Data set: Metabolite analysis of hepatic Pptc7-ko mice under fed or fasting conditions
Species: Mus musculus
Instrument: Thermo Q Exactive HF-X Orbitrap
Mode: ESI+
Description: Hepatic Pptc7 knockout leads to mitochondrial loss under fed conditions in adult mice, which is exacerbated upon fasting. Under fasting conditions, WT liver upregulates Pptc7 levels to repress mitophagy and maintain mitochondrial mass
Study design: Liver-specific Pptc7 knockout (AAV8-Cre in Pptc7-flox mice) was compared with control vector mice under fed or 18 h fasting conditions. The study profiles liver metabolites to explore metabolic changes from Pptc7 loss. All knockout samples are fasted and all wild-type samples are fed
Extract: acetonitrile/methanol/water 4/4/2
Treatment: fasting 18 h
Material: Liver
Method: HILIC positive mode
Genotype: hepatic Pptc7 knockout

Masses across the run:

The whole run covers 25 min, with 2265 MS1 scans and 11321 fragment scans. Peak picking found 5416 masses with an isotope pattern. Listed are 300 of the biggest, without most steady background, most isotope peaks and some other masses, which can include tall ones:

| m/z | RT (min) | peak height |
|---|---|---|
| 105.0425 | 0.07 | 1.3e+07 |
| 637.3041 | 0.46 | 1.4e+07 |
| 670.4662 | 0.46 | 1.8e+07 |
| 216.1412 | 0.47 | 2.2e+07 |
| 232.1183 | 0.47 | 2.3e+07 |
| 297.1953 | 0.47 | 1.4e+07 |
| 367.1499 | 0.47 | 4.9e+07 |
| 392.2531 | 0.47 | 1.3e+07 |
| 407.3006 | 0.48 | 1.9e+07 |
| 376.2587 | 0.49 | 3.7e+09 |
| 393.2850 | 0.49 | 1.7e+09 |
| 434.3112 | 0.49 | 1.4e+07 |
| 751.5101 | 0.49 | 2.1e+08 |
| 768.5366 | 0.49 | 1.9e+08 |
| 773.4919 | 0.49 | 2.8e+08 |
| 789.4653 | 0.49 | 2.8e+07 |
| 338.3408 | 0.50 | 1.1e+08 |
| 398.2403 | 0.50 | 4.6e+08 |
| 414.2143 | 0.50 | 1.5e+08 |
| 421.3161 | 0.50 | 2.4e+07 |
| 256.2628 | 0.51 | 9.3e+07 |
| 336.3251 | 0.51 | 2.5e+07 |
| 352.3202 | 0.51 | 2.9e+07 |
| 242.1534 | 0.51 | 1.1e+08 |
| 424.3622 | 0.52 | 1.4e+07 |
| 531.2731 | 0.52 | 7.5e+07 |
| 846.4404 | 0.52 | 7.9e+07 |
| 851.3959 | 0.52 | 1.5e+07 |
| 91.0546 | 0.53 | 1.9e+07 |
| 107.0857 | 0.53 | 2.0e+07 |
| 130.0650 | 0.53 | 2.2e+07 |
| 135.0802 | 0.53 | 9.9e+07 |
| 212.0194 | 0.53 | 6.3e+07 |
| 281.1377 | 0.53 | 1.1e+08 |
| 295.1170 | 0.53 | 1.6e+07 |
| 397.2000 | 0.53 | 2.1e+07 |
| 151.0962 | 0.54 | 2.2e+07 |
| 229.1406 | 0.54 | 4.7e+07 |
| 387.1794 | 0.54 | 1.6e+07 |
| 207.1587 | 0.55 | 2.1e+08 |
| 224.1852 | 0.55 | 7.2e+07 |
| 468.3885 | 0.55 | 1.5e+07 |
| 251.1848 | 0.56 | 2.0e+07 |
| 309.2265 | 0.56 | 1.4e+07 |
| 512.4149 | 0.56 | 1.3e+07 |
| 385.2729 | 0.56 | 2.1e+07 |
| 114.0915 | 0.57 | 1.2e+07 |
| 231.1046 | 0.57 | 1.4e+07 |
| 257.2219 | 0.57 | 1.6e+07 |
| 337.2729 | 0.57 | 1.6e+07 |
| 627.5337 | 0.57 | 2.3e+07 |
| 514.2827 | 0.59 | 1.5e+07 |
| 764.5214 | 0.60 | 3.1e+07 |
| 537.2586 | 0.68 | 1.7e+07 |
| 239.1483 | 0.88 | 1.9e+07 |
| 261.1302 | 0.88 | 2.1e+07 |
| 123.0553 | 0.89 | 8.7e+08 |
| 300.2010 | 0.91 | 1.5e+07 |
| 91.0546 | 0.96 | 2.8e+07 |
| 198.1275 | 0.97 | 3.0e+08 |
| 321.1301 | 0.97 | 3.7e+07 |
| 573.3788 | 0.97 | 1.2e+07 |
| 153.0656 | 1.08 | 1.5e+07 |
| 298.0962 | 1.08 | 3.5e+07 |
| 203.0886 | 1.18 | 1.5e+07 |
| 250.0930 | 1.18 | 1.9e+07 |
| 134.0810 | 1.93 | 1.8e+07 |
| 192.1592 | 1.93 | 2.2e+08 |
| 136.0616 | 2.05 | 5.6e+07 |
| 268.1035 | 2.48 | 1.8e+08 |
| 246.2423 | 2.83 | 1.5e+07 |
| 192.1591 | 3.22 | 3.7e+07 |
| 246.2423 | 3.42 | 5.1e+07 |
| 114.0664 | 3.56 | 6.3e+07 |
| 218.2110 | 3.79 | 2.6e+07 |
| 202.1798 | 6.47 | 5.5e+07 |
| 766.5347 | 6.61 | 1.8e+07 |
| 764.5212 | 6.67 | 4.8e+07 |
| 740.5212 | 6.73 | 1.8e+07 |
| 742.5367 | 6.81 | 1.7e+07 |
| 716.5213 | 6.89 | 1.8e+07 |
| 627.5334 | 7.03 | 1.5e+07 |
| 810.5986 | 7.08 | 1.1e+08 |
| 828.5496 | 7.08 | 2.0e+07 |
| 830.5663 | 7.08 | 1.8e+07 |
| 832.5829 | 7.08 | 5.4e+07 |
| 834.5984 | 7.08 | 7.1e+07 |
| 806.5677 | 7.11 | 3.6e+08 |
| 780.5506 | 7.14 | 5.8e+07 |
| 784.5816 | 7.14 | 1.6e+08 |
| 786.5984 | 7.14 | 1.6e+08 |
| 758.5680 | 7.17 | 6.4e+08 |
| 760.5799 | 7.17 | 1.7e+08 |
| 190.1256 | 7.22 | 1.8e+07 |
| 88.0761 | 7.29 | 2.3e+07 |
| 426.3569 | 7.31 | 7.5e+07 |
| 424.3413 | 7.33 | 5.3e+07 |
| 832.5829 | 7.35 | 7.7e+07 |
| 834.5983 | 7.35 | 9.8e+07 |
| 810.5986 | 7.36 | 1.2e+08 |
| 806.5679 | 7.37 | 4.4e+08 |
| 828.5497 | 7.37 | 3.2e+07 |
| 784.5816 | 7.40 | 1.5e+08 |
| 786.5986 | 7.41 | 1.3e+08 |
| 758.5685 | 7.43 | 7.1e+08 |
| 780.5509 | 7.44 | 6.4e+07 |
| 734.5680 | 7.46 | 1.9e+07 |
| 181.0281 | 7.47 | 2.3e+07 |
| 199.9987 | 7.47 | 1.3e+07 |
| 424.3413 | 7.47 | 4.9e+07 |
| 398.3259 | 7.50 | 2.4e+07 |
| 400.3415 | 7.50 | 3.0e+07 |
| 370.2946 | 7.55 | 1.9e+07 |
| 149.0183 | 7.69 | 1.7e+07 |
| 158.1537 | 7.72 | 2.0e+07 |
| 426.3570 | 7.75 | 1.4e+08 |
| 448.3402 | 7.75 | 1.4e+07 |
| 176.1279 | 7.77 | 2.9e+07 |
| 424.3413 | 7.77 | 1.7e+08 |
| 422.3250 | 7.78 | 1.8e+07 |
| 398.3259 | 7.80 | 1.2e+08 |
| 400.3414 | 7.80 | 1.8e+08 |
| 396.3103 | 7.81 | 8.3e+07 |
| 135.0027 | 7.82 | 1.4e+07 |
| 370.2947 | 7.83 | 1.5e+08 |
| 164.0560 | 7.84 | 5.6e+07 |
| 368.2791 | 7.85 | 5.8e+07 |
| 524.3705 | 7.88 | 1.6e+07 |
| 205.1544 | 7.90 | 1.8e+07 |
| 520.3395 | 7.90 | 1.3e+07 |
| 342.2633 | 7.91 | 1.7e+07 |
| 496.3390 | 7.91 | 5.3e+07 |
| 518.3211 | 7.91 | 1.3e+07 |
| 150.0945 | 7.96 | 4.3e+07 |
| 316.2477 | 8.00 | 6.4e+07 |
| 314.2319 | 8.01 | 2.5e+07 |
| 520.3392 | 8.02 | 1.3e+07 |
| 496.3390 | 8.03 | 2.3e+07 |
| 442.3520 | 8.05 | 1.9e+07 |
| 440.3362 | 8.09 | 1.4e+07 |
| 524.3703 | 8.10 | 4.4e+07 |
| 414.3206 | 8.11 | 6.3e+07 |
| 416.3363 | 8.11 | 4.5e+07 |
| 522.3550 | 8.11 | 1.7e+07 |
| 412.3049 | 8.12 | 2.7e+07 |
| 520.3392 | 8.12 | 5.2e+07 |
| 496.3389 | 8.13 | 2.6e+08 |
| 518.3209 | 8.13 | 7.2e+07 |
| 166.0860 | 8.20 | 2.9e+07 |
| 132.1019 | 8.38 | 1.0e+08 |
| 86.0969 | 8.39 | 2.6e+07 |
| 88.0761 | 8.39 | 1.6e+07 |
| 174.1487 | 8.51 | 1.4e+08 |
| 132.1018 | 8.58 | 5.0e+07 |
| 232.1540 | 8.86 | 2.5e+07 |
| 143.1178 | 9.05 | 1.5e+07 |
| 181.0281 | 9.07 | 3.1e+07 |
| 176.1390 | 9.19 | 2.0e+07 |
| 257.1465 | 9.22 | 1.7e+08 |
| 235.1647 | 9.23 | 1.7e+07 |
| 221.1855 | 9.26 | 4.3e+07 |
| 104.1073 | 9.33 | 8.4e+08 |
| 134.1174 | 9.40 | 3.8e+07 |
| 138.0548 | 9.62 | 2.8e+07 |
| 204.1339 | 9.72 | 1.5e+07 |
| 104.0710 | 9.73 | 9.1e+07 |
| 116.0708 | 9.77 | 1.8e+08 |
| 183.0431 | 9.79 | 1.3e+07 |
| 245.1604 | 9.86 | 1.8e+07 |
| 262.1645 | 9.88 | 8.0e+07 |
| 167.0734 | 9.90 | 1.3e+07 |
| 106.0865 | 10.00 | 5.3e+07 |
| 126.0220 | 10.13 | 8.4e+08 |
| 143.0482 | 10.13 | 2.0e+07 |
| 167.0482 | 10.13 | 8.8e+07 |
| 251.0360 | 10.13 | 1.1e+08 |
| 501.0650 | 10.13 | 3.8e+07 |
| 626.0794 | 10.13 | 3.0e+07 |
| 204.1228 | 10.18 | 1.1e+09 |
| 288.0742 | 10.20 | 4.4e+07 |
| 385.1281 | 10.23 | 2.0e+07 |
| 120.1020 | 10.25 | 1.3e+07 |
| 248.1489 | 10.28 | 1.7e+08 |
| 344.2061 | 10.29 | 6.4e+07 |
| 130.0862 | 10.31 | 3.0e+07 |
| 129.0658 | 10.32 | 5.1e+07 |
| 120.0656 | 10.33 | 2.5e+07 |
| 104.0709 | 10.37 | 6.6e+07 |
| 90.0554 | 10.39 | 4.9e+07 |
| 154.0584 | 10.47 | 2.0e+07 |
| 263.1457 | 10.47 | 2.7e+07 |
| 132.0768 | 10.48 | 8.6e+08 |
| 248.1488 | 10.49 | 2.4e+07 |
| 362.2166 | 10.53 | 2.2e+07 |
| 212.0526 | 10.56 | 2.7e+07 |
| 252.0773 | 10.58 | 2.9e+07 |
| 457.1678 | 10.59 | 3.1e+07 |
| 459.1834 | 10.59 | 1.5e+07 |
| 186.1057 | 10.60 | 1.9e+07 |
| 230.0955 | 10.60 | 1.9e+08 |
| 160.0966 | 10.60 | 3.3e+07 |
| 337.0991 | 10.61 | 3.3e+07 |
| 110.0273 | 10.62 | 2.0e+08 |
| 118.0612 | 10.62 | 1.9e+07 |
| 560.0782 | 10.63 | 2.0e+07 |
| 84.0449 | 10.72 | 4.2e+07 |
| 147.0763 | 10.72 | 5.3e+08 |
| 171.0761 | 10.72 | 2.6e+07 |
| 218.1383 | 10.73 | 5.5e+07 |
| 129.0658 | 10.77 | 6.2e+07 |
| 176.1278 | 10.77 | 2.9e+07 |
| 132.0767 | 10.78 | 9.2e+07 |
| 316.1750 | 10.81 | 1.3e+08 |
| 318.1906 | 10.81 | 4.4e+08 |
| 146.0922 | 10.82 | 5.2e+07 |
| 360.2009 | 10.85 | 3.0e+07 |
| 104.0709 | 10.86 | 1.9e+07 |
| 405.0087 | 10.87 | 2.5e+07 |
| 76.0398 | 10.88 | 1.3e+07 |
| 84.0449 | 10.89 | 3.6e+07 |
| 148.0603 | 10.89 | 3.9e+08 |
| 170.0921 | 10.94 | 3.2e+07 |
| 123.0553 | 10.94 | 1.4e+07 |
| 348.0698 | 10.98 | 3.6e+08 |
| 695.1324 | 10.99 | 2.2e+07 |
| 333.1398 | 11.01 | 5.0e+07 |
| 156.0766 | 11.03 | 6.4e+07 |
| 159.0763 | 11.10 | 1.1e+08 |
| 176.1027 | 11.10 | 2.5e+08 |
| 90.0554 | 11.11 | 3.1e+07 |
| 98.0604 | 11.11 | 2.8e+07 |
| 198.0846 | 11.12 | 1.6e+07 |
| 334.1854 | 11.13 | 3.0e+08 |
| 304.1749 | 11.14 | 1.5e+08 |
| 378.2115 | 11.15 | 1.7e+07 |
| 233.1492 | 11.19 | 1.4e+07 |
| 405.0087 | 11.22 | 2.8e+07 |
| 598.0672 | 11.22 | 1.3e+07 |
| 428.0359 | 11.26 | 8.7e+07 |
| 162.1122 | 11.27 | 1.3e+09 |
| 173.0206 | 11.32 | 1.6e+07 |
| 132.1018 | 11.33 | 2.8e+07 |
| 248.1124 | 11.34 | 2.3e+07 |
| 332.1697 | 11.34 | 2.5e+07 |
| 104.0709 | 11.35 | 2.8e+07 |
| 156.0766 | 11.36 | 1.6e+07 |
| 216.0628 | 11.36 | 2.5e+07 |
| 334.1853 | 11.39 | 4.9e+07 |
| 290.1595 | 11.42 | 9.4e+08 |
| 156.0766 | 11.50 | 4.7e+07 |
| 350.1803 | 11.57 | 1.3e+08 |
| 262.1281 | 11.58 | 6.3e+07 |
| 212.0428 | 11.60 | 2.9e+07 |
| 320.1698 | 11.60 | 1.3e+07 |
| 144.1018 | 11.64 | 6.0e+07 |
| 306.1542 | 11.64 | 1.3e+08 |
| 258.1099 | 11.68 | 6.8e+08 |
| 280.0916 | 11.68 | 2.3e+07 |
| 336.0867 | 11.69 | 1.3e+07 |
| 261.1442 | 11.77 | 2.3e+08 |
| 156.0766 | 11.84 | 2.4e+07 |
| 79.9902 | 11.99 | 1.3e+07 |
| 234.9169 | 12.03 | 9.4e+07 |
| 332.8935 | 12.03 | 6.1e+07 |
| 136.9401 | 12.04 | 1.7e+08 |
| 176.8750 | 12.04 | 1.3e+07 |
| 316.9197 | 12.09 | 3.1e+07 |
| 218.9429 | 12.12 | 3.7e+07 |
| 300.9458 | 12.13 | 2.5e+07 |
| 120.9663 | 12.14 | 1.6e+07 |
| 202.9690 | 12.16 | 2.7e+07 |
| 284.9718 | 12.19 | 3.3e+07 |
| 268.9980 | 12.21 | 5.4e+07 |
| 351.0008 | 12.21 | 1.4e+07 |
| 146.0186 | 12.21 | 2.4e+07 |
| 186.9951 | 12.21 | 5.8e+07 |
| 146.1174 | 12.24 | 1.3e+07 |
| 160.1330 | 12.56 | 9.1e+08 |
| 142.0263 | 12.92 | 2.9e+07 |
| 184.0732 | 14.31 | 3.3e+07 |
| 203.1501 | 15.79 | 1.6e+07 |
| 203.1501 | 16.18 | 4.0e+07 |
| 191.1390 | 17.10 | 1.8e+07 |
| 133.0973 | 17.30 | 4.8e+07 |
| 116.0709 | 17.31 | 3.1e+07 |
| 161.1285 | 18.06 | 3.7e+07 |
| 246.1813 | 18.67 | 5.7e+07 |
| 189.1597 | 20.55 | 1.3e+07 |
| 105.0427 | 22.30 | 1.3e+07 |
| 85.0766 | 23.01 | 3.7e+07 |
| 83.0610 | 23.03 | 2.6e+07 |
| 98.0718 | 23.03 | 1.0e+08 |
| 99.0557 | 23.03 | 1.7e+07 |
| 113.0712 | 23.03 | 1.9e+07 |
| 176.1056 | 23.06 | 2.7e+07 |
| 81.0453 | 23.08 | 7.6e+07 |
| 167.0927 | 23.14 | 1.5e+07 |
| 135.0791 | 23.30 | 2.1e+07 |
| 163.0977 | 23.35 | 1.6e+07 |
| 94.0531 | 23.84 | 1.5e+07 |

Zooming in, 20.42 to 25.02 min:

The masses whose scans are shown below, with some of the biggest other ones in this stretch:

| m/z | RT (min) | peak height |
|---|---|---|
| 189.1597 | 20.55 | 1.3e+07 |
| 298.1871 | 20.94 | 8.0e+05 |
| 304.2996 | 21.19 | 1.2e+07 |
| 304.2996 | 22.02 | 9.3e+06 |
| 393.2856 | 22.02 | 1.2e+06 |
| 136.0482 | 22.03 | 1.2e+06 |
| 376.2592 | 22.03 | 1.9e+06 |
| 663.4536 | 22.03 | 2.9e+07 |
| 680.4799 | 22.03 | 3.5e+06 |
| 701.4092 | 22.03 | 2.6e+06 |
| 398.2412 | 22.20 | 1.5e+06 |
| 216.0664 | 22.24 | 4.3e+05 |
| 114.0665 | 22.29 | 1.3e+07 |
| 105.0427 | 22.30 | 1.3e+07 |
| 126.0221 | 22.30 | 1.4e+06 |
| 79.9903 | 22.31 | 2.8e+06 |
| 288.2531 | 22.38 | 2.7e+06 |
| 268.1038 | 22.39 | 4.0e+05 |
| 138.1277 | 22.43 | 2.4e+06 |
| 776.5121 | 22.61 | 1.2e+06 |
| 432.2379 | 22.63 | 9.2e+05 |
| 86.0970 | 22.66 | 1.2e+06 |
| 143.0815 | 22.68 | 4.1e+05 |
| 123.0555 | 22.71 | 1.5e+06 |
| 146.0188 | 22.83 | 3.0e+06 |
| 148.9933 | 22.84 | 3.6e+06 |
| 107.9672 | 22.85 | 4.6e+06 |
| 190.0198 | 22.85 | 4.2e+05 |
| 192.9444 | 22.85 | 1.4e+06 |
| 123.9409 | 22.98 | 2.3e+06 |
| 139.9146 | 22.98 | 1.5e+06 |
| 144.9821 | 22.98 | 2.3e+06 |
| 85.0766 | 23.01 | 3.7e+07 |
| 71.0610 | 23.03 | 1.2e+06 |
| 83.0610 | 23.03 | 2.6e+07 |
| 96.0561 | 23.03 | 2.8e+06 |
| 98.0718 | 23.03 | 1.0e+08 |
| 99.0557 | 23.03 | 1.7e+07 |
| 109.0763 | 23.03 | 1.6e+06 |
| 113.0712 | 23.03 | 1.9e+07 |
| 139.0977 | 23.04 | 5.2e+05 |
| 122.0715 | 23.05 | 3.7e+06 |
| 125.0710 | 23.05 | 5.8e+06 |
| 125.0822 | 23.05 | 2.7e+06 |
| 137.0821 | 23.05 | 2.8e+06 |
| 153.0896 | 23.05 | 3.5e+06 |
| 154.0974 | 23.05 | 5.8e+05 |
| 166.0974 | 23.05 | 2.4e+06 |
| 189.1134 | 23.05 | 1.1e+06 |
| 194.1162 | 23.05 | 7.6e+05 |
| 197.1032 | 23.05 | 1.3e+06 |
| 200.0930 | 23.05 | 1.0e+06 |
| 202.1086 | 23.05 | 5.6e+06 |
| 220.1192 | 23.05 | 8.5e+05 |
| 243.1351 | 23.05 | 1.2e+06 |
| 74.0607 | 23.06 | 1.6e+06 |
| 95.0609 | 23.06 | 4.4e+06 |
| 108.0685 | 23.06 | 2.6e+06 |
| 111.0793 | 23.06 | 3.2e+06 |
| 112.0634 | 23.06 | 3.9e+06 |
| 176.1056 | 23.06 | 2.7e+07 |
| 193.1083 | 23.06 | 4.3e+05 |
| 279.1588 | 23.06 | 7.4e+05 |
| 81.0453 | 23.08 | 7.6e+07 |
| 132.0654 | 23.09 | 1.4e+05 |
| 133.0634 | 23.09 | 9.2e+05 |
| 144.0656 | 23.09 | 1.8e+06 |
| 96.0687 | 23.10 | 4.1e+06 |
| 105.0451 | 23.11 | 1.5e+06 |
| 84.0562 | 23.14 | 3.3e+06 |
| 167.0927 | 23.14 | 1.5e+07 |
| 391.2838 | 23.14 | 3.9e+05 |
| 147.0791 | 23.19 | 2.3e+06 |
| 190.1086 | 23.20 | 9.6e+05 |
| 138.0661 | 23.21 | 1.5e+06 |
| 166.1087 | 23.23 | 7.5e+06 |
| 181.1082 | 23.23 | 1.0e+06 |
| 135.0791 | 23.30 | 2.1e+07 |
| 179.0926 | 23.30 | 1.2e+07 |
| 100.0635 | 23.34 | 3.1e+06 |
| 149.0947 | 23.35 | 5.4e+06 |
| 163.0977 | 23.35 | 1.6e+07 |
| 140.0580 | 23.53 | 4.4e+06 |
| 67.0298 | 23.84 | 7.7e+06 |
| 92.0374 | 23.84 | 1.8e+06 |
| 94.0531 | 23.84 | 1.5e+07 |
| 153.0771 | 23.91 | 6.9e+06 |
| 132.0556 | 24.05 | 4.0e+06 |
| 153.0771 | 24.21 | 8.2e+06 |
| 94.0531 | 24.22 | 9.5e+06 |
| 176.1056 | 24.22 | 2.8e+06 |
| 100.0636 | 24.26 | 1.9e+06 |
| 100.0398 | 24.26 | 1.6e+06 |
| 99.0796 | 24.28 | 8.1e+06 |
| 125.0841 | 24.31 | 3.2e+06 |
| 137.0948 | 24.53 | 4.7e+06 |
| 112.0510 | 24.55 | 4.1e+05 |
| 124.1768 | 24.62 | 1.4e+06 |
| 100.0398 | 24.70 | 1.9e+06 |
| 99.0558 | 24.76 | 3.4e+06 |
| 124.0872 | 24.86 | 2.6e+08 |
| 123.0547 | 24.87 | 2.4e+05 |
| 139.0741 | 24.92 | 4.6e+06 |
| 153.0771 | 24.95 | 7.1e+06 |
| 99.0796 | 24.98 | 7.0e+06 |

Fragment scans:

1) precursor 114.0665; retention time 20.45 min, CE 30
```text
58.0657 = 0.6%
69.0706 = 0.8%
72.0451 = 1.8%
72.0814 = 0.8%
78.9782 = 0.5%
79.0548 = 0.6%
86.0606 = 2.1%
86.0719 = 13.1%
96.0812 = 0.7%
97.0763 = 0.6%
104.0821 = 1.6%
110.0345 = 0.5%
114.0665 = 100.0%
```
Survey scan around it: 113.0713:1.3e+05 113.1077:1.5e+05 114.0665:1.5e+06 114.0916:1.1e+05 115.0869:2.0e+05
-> [M+H]+ of C4H7N3O; a weak lead is Creatinine, CN1CC(=O)NC1=N or something close to it. (p = 0.53). Likely class: Carboxylic acids and derivatives.
Annotated peaks:
- 58.0657 C3H8N+
- 72.0451 C3H6NO+
- 86.0719 C3H8N3+
- 114.0665 C4H8N3O+ precursor
Possible structures (probability):
- Creatinine, CN1CC(=O)NC1=N as [M+H]+ 0.38
- Creatine, CN(CC(=O)O)C(=N)N as [M+H-H2O]+ 0.07
- something else 0.55

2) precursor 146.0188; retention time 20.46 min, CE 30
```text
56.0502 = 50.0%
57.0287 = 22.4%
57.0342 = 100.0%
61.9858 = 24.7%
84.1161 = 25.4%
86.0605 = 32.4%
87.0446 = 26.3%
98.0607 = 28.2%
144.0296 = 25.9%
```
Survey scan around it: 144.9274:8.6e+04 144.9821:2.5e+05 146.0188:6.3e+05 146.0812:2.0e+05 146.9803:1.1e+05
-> No confident match or formula.

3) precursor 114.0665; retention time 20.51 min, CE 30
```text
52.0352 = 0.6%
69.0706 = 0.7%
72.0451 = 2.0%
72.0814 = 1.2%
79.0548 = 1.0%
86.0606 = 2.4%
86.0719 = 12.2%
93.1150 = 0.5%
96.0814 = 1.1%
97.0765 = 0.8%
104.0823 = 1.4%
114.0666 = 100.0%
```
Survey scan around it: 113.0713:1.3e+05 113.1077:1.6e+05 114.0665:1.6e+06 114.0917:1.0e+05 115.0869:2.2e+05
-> [M+H]+ of C4H7N3O; a weak lead is Creatinine, CN1CC(=O)NC1=N or something close to it. (p = 0.53).
Annotated peaks:
- 72.0451 C3H6NO+
- 86.0719 C3H8N3+
- 114.0666 C4H8N3O+ precursor
Possible structures (probability):
- Creatinine, CN1CC(=O)NC1=N as [M+H]+ 0.38
- Creatine, CN(CC(=O)O)C(=N)N as [M+H-H2O]+ 0.07
- something else 0.55

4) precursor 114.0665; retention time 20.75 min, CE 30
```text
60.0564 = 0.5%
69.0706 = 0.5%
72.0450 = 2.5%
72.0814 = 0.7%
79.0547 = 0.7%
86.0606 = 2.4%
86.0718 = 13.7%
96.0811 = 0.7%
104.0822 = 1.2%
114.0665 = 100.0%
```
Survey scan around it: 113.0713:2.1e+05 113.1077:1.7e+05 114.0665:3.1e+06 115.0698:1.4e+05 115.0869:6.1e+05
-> [M+H]+ of C4H7N3O; a weak lead is Creatinine, CN1CC(=O)NC1=N or something close to it. (p = 0.53). Likely class: Carboxylic acids and derivatives.
Annotated peaks:
- 72.0450 C3H6NO+
- 86.0718 C3H8N3+
- 114.0665 C4H8N3O+ precursor
Possible structures (probability):
- Creatinine, CN1CC(=O)NC1=N as [M+H]+ 0.38
- Creatine, CN(CC(=O)O)C(=N)N as [M+H-H2O]+ 0.07
- something else 0.55

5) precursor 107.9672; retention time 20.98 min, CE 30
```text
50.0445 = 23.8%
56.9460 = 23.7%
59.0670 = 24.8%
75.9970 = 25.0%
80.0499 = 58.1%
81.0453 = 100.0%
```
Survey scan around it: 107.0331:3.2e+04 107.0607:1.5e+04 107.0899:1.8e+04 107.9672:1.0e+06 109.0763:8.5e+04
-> Unassigned.

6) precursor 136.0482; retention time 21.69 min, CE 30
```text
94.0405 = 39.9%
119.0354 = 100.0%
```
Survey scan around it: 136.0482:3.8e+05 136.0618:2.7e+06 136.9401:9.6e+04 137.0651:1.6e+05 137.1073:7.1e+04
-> Composition C4H7N3NaO+; not identified further. This ion alone may not settle the call. The spectrum may be mixed.

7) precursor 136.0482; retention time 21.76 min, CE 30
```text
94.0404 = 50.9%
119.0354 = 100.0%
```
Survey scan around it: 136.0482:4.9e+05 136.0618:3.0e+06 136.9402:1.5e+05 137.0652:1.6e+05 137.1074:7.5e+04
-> Tentative composition C4H7N3NaO+. This ion alone may not settle the call. The spectrum may be mixed.

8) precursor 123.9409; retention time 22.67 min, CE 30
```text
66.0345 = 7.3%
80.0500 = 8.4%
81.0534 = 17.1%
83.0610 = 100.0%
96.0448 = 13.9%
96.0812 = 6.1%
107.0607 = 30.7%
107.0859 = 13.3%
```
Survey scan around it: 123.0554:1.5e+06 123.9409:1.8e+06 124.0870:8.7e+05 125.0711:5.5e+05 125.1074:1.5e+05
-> No confident match or formula.

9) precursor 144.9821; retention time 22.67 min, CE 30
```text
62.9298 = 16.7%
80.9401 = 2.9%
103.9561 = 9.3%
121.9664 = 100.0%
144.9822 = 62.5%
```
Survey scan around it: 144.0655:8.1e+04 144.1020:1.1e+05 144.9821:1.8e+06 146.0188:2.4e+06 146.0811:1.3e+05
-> Likely inorganic or metal-containing ion. (p = 0.80)

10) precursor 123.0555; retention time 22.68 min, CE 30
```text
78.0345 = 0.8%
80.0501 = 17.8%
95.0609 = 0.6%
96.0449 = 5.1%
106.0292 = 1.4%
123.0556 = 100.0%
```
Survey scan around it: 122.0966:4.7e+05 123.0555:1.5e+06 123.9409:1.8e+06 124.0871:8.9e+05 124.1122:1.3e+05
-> [M+H]+ of C6H6N2O; best candidate, uncertain: Nicotinamide, NC(=O)c1cccnc1. (p = 0.64).
Annotated peaks:
- 78.0345 C5H4N+
- 80.0501 C5H6N+
- 96.0449 C5H6NO+
- 106.0292 C6H4NO+
- 123.0556 C6H7N2O+ precursor
Possible structures for C6H6N2O [M+H]+ (probability):
- Nicotinamide, NC(=O)c1cccnc1 0.64
- something else 0.36

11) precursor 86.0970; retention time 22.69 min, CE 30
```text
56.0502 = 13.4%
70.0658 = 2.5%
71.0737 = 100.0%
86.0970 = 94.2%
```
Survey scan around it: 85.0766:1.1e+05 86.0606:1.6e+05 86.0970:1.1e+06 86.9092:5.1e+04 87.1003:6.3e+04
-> Tentative composition C5H12N+. (p = 0.84).
Annotated peaks:
- 56.0502 C3H6N+
- 86.0970 C5H12N+ precursor
Possible structures (probability):
- n,n,n-trimethylethenaminium, C=C[N+](C)(C)C as [M]+ 0.17
- diethyl(methanidylidene)azanium, [CH-]=[N+](CC)CC as [M+H]+ 0.07
- N-ethenyl-N-methylethanamine, C=CN(C)CC as [M+H]+ 0.03
- something else 0.73

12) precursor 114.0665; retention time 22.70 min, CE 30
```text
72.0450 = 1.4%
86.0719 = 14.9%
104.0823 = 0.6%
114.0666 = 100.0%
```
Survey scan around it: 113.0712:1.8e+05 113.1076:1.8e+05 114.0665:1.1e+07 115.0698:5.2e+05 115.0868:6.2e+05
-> Likely Creatinine, CN1CC(=O)NC1=N or a close isomer (C4H7N3O, [M+H]+). (p = 0.71).
Annotated peaks:
- 72.0450 C3H6NO+
- 86.0719 C3H8N3+
- 114.0666 C4H8N3O+ precursor
Possible structures (probability):
- Creatinine, CN1CC(=O)NC1=N as [M+H]+ 0.36
- Creatine, CN(CC(=O)O)C(=N)N as [M+H-H2O]+ 0.05
- something else 0.59

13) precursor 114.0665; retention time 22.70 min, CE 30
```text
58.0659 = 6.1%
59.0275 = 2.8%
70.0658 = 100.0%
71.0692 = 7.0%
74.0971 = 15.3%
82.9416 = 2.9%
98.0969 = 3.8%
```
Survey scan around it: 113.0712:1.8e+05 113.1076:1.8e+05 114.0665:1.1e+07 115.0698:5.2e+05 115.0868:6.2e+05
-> Tentative composition C4H8N3O+. A better scan would help confirm this.

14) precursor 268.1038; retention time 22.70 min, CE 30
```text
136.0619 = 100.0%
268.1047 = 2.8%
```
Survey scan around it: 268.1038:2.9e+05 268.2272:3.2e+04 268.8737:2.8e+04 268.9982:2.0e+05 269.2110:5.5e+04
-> [M+H]+ of C10H13N5O4; best candidate, uncertain: Adenosine, Nc1ncnc2c1ncn2C1OC(CO)C(O)C1O. (p = 0.64). Likely class: Purine nucleosides.
Annotated peaks:
- 136.0619 C5H6N5+
- 268.1047 C10H14N5O4+ precursor
Possible structures for C10H13N5O4 [M+H]+ (probability):
- Adenosine, Nc1ncnc2c1ncn2C1OC(CO)C(O)C1O 0.64
- something else 0.36

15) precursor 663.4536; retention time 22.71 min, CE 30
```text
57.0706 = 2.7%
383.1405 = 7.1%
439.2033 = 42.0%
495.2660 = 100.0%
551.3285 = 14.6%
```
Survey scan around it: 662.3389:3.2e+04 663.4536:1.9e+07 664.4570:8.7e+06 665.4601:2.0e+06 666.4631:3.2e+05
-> Likely Tris(2,4-di-tert-butylphenyl)phosphate, CC(C)(C)c1ccc(OP(=O)(Oc2ccc(C(C)(C)C)cc2C(C)(C)C)Oc2ccc(C(C)(C)C)cc2C(C)(C)C)c(C(C)(C)C)c1 or a close isomer (C42H63O4P, [M+H]+). (p = 0.83). Likely class: Organic phosphoric acids and derivatives.
Annotated peaks:
- 383.1405 C22H24O4P+
- 439.2033 C26H32O4P+
- 495.2660 C30H40O4P+
- 551.3285 C34H48O4P+
Possible structures for C42H63O4P [M+H]+ (probability):
- Tris(2,4-di-tert-butylphenyl)phosphate, CC(C)(C)c1ccc(OP(=O)(Oc2ccc(C(C)(C)C)cc2C(C)(C)C)Oc2ccc(C(C)(C)C)cc2C(C)(C)C)c(C(C)(C)C)c1 0.43
- tris(3,5-ditert-butylphenyl) phosphate, CC(C)(C)c1cc(OP(=O)(Oc2cc(C(C)(C)C)cc(C(C)(C)C)c2)Oc2cc(C(C)(C)C)cc(C(C)(C)C)c2)cc(C(C)(C)C)c1 0.03
- something else 0.54

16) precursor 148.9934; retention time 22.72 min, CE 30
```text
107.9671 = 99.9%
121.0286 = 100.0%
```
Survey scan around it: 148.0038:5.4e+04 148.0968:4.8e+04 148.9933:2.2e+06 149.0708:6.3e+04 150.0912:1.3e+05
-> Likely inorganic or metal-containing ion. A better scan would help confirm this. (p = 0.74)

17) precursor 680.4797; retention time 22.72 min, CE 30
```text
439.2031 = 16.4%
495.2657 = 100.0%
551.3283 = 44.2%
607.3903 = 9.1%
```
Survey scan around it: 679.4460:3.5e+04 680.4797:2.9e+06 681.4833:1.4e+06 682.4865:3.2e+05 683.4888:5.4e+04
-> [M+NH4]+ of C42H63O4P; a weak lead is Tris(2,4-di-tert-butylphenyl)phosphate, CC(C)(C)c1ccc(OP(=O)(Oc2ccc(C(C)(C)C)cc2C(C)(C)C)Oc2ccc(C(C)(C)C)cc2C(C)(C)C)c(C(C)(C)C)c1 or something close to it. (p = 0.63).
Annotated peaks:
- 439.2031 C26H32O4P+
- 495.2657 C30H40O4P+
- 551.3283 C34H48O4P+
- 607.3903 C38H56O4P+
Possible structures for C42H63O4P [M+NH4]+ (probability):
- Tris(2,4-di-tert-butylphenyl)phosphate, CC(C)(C)c1ccc(OP(=O)(Oc2ccc(C(C)(C)C)cc2C(C)(C)C)Oc2ccc(C(C)(C)C)cc2C(C)(C)C)c(C(C)(C)C)c1 0.32
- something else 0.68

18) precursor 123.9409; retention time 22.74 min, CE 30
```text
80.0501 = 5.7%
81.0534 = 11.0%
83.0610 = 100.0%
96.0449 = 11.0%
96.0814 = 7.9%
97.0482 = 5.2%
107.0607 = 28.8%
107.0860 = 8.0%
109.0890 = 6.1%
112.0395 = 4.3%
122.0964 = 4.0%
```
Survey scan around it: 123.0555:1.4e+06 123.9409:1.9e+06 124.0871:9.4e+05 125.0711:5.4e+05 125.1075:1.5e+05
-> Unassigned.

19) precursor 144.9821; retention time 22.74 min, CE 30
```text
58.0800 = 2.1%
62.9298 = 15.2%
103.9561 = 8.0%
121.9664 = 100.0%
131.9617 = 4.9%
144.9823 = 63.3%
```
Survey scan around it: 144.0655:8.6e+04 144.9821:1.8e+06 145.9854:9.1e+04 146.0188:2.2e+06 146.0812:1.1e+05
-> Likely inorganic or metal-containing ion. (p = 0.80)

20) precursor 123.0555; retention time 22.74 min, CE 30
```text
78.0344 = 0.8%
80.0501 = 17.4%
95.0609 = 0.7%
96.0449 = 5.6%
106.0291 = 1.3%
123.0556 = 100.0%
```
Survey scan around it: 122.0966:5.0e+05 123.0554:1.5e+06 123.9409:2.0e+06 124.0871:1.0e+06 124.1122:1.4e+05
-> [M+H]+ of C6H6N2O; best candidate, uncertain: Nicotinamide, NC(=O)c1cccnc1. (p = 0.64). Likely class: Pyridines and derivatives.
Annotated peaks:
- 78.0344 C5H4N+
- 80.0501 C5H6N+
- 95.0609 C5H7N2+
- 96.0449 C5H6NO+
- 106.0291 C6H4NO+
- 123.0556 C6H7N2O+ precursor
Possible structures for C6H6N2O [M+H]+ (probability):
- Nicotinamide, NC(=O)c1cccnc1 0.64
- something else 0.36

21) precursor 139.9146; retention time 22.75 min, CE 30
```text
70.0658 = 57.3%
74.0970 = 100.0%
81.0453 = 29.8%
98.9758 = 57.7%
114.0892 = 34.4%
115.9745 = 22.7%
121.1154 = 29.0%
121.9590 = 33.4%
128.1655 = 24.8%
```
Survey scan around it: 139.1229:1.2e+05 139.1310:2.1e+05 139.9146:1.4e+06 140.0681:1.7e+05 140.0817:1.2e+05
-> Unknown.

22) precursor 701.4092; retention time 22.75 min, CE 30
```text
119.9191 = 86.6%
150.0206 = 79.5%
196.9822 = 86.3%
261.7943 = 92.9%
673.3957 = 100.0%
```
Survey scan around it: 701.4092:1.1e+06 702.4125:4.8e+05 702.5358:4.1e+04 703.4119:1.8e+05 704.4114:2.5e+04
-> Composition C42H63KO4P+; not identified further. This ion alone may not settle the call.

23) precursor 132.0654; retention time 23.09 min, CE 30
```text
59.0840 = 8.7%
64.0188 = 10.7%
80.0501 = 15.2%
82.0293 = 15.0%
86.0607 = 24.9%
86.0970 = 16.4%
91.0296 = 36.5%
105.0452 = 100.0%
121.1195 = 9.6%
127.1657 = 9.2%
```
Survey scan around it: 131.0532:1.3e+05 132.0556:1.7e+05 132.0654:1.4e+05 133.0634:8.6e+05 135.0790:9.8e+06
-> Low-mass fragments fit 80.0501 C5H6N+. The spectrum may be mixed.

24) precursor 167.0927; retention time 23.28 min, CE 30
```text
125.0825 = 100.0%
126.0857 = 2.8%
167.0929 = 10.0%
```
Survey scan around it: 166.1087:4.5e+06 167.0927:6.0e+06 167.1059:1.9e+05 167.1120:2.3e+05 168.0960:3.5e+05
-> Ion C7H11N4O+, likely [M+H]+ of C7H10N4O; structure open. (p = 0.78).
Annotated peaks:
- 125.0825 C5H9N4+
- 167.0929 C7H11N4O+ precursor
Possible structures for C7H10N4O [M+H]+ (probability):
- CC(=O)Nc1nc(C)nc(C)n1 (in silico) 0.09
- CC(=O)Nc1nnc(C)c(C)n1 (in silico) 0.07
- something else 0.84

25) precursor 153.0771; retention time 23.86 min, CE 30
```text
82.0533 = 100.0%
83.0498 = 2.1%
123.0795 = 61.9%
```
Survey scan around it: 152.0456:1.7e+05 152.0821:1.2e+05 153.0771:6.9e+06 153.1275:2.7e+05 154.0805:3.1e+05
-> Ion C6H9N4O+, likely [M+H]+ of C6H8N4O; structure open. (p = 0.83).
Possible structures for C6H8N4O [M+H]+ (probability):
- 2-methyl-5-(nitrosomethyl)pyrimidin-4-amine, Cc1ncc(CN=O)c(N)n1 0.08
- N-(2,6-dimethylpyrimidin-4-yl)nitrous amide, Cc1cc(NN=O)nc(C)n1 0.04
- something else 0.88

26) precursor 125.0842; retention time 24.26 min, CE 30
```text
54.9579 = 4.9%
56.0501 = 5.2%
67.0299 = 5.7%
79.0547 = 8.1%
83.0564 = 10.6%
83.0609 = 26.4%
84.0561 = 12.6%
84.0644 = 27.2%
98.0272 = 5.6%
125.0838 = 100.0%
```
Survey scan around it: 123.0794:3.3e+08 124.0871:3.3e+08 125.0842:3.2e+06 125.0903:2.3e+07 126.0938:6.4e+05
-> Low-mass fragments fit 84.0561 C3H6N3+, 83.0609 C4H7N2+, 79.0547 C6H7+. The spectrum may be mixed.

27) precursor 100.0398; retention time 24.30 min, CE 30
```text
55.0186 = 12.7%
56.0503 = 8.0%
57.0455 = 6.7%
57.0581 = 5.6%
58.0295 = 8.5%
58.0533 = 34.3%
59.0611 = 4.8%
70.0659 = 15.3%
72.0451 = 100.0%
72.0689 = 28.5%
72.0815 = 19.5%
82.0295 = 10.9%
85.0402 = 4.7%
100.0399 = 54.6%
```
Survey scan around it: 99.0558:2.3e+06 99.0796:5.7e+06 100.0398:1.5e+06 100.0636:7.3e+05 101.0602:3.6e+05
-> Mass differences fit H2O to 82.0295, CO to 72.0451, CH3NO to 55.0186.

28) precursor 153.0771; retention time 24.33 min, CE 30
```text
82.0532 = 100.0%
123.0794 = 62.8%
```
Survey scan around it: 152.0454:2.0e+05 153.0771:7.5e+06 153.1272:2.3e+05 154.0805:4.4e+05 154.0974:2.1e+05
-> Ion C6H9N4O+, likely [M+H]+ of C6H8N4O; structure open. (p = 0.83).
Possible structures for C6H8N4O [M+H]+ (probability):
- 2-methyl-5-(nitrosomethyl)pyrimidin-4-amine, Cc1ncc(CN=O)c(N)n1 0.08
- N-(2,6-dimethylpyrimidin-4-yl)nitrous amide, Cc1cc(NN=O)nc(C)n1 0.04
- something else 0.88

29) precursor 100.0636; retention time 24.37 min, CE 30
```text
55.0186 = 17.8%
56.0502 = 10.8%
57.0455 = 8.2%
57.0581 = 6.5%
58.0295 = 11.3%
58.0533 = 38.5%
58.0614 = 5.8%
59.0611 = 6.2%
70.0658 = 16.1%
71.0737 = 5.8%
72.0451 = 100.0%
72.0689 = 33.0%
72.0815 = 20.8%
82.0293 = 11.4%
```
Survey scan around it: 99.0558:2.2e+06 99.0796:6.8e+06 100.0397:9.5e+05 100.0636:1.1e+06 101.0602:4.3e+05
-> Mass differences fit CO to 72.0689, C2H2O to 58.0533. The spectrum may be mixed.

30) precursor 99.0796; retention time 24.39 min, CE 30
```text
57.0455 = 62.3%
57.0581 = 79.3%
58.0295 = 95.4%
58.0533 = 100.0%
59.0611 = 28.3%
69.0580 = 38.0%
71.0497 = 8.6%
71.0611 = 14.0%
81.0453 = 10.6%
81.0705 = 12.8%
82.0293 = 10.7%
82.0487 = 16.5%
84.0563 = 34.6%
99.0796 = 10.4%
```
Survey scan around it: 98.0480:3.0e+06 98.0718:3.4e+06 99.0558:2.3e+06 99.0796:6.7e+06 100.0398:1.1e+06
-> Low-mass fragments fit 81.0705 C6H9+, 71.0497 C4H7O+.

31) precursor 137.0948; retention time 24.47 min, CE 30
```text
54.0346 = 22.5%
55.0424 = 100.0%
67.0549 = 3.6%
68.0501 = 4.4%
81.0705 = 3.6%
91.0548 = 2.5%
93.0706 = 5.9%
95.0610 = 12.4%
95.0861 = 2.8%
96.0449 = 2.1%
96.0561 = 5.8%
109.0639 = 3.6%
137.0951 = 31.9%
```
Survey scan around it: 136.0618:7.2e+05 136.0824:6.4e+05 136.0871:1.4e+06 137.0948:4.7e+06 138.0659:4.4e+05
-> Low-mass fragments fit 96.0561 C4H6N3+, 95.0610 C5H7N2+.

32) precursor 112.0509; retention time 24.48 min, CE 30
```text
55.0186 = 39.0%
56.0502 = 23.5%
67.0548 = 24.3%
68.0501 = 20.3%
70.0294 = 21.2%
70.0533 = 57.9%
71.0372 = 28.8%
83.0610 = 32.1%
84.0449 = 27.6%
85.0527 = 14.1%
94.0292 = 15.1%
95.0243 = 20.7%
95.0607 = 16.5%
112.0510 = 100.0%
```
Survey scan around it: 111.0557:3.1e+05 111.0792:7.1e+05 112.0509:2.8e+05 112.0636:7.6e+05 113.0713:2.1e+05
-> Ion C4H6N3O+, likely [M+H]+ of C4H5N3O; structure open. The spectrum may be mixed.

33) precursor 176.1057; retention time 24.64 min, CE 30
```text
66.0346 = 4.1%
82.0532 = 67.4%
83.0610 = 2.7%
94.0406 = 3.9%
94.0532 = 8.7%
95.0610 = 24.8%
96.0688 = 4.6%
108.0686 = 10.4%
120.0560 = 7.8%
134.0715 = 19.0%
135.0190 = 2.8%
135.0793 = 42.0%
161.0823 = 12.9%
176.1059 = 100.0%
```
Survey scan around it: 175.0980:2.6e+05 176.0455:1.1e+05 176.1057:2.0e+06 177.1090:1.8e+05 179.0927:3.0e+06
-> Low-mass fragments fit 161.0823 C8H9N4+, 134.0715 C7H8N3+, 120.0560 C6H6N3+.

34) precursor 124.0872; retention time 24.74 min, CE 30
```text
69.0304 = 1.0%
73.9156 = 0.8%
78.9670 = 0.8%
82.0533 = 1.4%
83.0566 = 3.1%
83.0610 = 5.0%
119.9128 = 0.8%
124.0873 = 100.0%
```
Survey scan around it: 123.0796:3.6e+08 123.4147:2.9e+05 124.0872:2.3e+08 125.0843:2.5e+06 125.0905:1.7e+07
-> Composition C6H10N3+; not identified further. A better scan would help confirm this.

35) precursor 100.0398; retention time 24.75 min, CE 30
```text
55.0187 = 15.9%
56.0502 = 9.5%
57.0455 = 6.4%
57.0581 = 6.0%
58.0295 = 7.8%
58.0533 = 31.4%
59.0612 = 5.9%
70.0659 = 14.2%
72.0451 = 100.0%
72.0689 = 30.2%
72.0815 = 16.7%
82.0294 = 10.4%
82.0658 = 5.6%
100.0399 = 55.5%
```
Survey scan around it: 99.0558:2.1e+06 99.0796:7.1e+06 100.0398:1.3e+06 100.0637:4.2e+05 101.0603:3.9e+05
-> Mass differences fit H2O to 82.0294, CO to 72.0451, CH3NO to 55.0187.

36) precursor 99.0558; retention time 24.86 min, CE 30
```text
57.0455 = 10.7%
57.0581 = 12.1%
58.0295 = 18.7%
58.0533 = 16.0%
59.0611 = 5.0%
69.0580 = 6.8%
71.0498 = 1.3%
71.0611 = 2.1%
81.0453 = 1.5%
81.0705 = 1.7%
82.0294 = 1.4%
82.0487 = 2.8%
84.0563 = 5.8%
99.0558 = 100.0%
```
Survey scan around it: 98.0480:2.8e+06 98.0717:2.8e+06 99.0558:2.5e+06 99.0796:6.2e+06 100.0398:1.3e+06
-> Mass differences fit C2H2O to 57.0455. Low-mass fragments fit 81.0453 C4H5N2+. The spectrum may be mixed.

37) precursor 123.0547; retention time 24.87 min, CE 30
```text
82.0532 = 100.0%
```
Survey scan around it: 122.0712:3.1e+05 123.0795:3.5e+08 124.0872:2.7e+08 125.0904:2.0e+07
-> Composition C6H7N2O+; not identified further. A better scan would help confirm this. (p = 0.93) The spectrum may be mixed.

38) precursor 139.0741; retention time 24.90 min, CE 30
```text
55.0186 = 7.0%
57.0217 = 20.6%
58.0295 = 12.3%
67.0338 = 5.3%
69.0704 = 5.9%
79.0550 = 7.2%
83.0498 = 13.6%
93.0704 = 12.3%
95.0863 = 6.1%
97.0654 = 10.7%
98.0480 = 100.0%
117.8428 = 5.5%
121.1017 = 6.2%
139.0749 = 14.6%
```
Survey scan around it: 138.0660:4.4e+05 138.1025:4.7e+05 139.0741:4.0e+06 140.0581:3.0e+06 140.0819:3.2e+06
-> Low-mass fragments fit 97.0654 C6H9O+, 93.0704 C7H9+, 83.0498 C5H7O+, 69.0704 C5H9+.

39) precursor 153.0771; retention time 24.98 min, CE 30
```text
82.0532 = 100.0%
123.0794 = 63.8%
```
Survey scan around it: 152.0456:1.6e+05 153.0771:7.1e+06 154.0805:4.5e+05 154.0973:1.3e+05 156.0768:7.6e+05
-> Ion C6H9N4O+, likely [M+H]+ of C6H8N4O; structure open. (p = 0.83).
Possible structures for C6H8N4O [M+H]+ (probability):
- 2-methyl-5-(nitrosomethyl)pyrimidin-4-amine, Cc1ncc(CN=O)c(N)n1 0.08
- N-(2,6-dimethylpyrimidin-4-yl)nitrous amide, Cc1cc(NN=O)nc(C)n1 0.04
- something else 0.88

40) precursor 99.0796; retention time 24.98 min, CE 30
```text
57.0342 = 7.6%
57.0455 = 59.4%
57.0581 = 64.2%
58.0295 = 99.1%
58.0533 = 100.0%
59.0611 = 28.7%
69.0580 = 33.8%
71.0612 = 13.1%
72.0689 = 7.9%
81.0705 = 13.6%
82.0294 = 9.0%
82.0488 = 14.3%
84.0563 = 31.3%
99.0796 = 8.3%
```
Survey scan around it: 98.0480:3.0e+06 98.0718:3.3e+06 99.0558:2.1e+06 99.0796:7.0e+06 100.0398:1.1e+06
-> Low-mass fragments fit 81.0705 C6H9+.

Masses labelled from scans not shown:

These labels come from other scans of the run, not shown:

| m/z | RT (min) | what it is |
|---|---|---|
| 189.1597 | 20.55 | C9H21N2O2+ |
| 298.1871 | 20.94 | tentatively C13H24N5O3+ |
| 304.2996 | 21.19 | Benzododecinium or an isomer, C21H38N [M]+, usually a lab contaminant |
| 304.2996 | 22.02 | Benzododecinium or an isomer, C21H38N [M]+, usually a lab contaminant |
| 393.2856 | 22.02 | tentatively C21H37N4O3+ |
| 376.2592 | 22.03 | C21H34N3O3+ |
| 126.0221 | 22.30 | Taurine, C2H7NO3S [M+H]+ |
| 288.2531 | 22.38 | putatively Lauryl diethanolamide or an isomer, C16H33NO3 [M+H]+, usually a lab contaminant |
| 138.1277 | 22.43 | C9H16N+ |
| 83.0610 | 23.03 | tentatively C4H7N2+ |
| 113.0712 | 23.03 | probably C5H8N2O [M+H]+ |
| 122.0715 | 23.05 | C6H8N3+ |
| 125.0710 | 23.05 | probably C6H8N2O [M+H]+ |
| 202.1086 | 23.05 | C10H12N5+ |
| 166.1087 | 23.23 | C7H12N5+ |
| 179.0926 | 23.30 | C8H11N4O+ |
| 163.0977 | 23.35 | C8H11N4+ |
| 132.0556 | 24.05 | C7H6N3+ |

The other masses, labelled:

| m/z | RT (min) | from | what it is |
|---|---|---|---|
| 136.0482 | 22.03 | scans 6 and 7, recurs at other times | probably C4H7N3NaO+ (the spectrum may be mixed) (perhaps background, or a peak's tail) |
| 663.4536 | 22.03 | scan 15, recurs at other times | likely Tris(2,4-di-tert-butylphenyl)phosphate or an isomer, C42H63O4P [M+H]+, usually a lab contaminant (perhaps background, or a peak's tail) |
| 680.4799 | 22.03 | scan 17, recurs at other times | tentatively Tris(2,4-di-tert-butylphenyl)phosphate or an isomer, C42H63O4P [M+NH4]+, usually a lab contaminant (perhaps background, or a peak's tail) |
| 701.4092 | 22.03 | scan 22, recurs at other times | probably C42H63KO4P+ (perhaps background, or a peak's tail) |
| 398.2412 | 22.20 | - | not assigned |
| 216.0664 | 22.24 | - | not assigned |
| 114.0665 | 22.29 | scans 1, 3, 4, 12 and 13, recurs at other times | likely Creatinine or an isomer, C4H7N3O [M+H]+ (perhaps background, or a peak's tail) |
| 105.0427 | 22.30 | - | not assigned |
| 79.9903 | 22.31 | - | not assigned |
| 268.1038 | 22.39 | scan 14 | tentatively Adenosine, C10H13N5O4 [M+H]+ |
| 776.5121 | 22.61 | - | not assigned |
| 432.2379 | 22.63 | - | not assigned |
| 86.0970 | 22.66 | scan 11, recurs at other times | tentatively C5H12N+ (perhaps background, or a peak's tail) |
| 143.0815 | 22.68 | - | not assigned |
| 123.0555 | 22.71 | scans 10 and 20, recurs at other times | tentatively Nicotinamide, C6H6N2O [M+H]+ (perhaps background, or a peak's tail) |
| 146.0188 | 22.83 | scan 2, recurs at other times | not assigned (perhaps background, or a peak's tail) |
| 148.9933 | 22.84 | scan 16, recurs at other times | probably an inorganic or metal-containing ion (perhaps background, or a peak's tail) |
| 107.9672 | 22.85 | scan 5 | not assigned |
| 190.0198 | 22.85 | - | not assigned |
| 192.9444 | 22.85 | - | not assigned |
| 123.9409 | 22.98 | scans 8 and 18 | not assigned |
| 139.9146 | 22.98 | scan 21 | not assigned |
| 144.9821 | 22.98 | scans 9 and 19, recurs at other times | probably an inorganic or metal-containing ion (perhaps background, or a peak's tail) |
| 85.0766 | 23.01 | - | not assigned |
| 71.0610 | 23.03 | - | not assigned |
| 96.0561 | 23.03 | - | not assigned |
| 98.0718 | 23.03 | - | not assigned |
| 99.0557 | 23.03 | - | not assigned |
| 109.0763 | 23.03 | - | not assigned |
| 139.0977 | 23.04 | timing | probably [M+NH4]+ of the molecule that gives 122.0715 (C6H7N3) |
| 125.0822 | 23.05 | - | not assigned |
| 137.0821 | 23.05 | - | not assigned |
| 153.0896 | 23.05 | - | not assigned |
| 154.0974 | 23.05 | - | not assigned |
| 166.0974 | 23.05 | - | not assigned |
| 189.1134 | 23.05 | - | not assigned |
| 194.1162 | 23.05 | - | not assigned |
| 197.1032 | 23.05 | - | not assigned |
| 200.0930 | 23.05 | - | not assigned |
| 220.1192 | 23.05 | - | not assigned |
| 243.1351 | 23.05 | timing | probably [2M+H]+ of the molecule that gives 122.0715 (C6H7N3) |
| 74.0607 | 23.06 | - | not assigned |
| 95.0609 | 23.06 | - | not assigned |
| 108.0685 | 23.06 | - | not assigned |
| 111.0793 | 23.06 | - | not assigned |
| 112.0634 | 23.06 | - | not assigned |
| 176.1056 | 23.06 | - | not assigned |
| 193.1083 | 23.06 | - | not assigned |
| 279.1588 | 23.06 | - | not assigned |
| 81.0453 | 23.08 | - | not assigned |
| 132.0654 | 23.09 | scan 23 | not assigned |
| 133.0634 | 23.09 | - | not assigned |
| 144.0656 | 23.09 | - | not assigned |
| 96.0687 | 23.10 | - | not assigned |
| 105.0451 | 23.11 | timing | probably [M+H-NH3]+ of the molecule that gives 122.0715 (C6H7N3) |
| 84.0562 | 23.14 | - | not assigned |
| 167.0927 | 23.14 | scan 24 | probably C7H10N4O [M+H]+ |
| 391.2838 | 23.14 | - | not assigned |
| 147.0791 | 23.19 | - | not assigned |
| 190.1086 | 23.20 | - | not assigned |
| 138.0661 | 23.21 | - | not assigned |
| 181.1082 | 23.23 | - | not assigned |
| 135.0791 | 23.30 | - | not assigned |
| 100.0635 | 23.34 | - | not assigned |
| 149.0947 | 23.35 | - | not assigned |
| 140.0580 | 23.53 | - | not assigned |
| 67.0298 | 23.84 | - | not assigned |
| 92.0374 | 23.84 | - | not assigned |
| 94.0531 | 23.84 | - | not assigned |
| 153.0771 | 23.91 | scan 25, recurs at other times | probably C6H8N4O [M+H]+ (perhaps background, or a peak's tail) |
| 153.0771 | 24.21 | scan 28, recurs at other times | probably C6H8N4O [M+H]+ (perhaps background, or a peak's tail) |
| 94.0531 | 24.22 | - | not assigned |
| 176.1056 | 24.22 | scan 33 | not assigned |
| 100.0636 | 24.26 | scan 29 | not assigned |
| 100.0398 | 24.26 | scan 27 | not assigned |
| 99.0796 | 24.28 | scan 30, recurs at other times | not assigned (perhaps background, or a peak's tail) |
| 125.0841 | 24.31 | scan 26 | not assigned |
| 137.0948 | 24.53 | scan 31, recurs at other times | not assigned (perhaps background, or a peak's tail) |
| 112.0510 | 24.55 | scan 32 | probably C4H5N3O [M+H]+ (the spectrum may be mixed) |
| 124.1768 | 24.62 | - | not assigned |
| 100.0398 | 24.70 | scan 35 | not assigned |
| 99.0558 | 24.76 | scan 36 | not assigned |
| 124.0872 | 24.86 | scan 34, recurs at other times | probably C6H10N3+ (perhaps background, or a peak's tail) |
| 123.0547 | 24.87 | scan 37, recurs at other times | probably C6H7N2O+ (the spectrum may be mixed) (perhaps background, or a peak's tail) |
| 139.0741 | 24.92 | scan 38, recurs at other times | not assigned (perhaps background, or a peak's tail) |
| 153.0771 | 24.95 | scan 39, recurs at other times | probably C6H8N4O [M+H]+ (perhaps background, or a peak's tail) |
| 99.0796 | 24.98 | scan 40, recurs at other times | not assigned (perhaps background, or a peak's tail) |

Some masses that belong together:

- At 23.05 min, 4 masses probably come from one molecule, C6H7N3: 122.0715 [M+H]+, 139.0977 [M+NH4]+, 243.1351 [2M+H]+ and 105.0451 [M+H-NH3]+.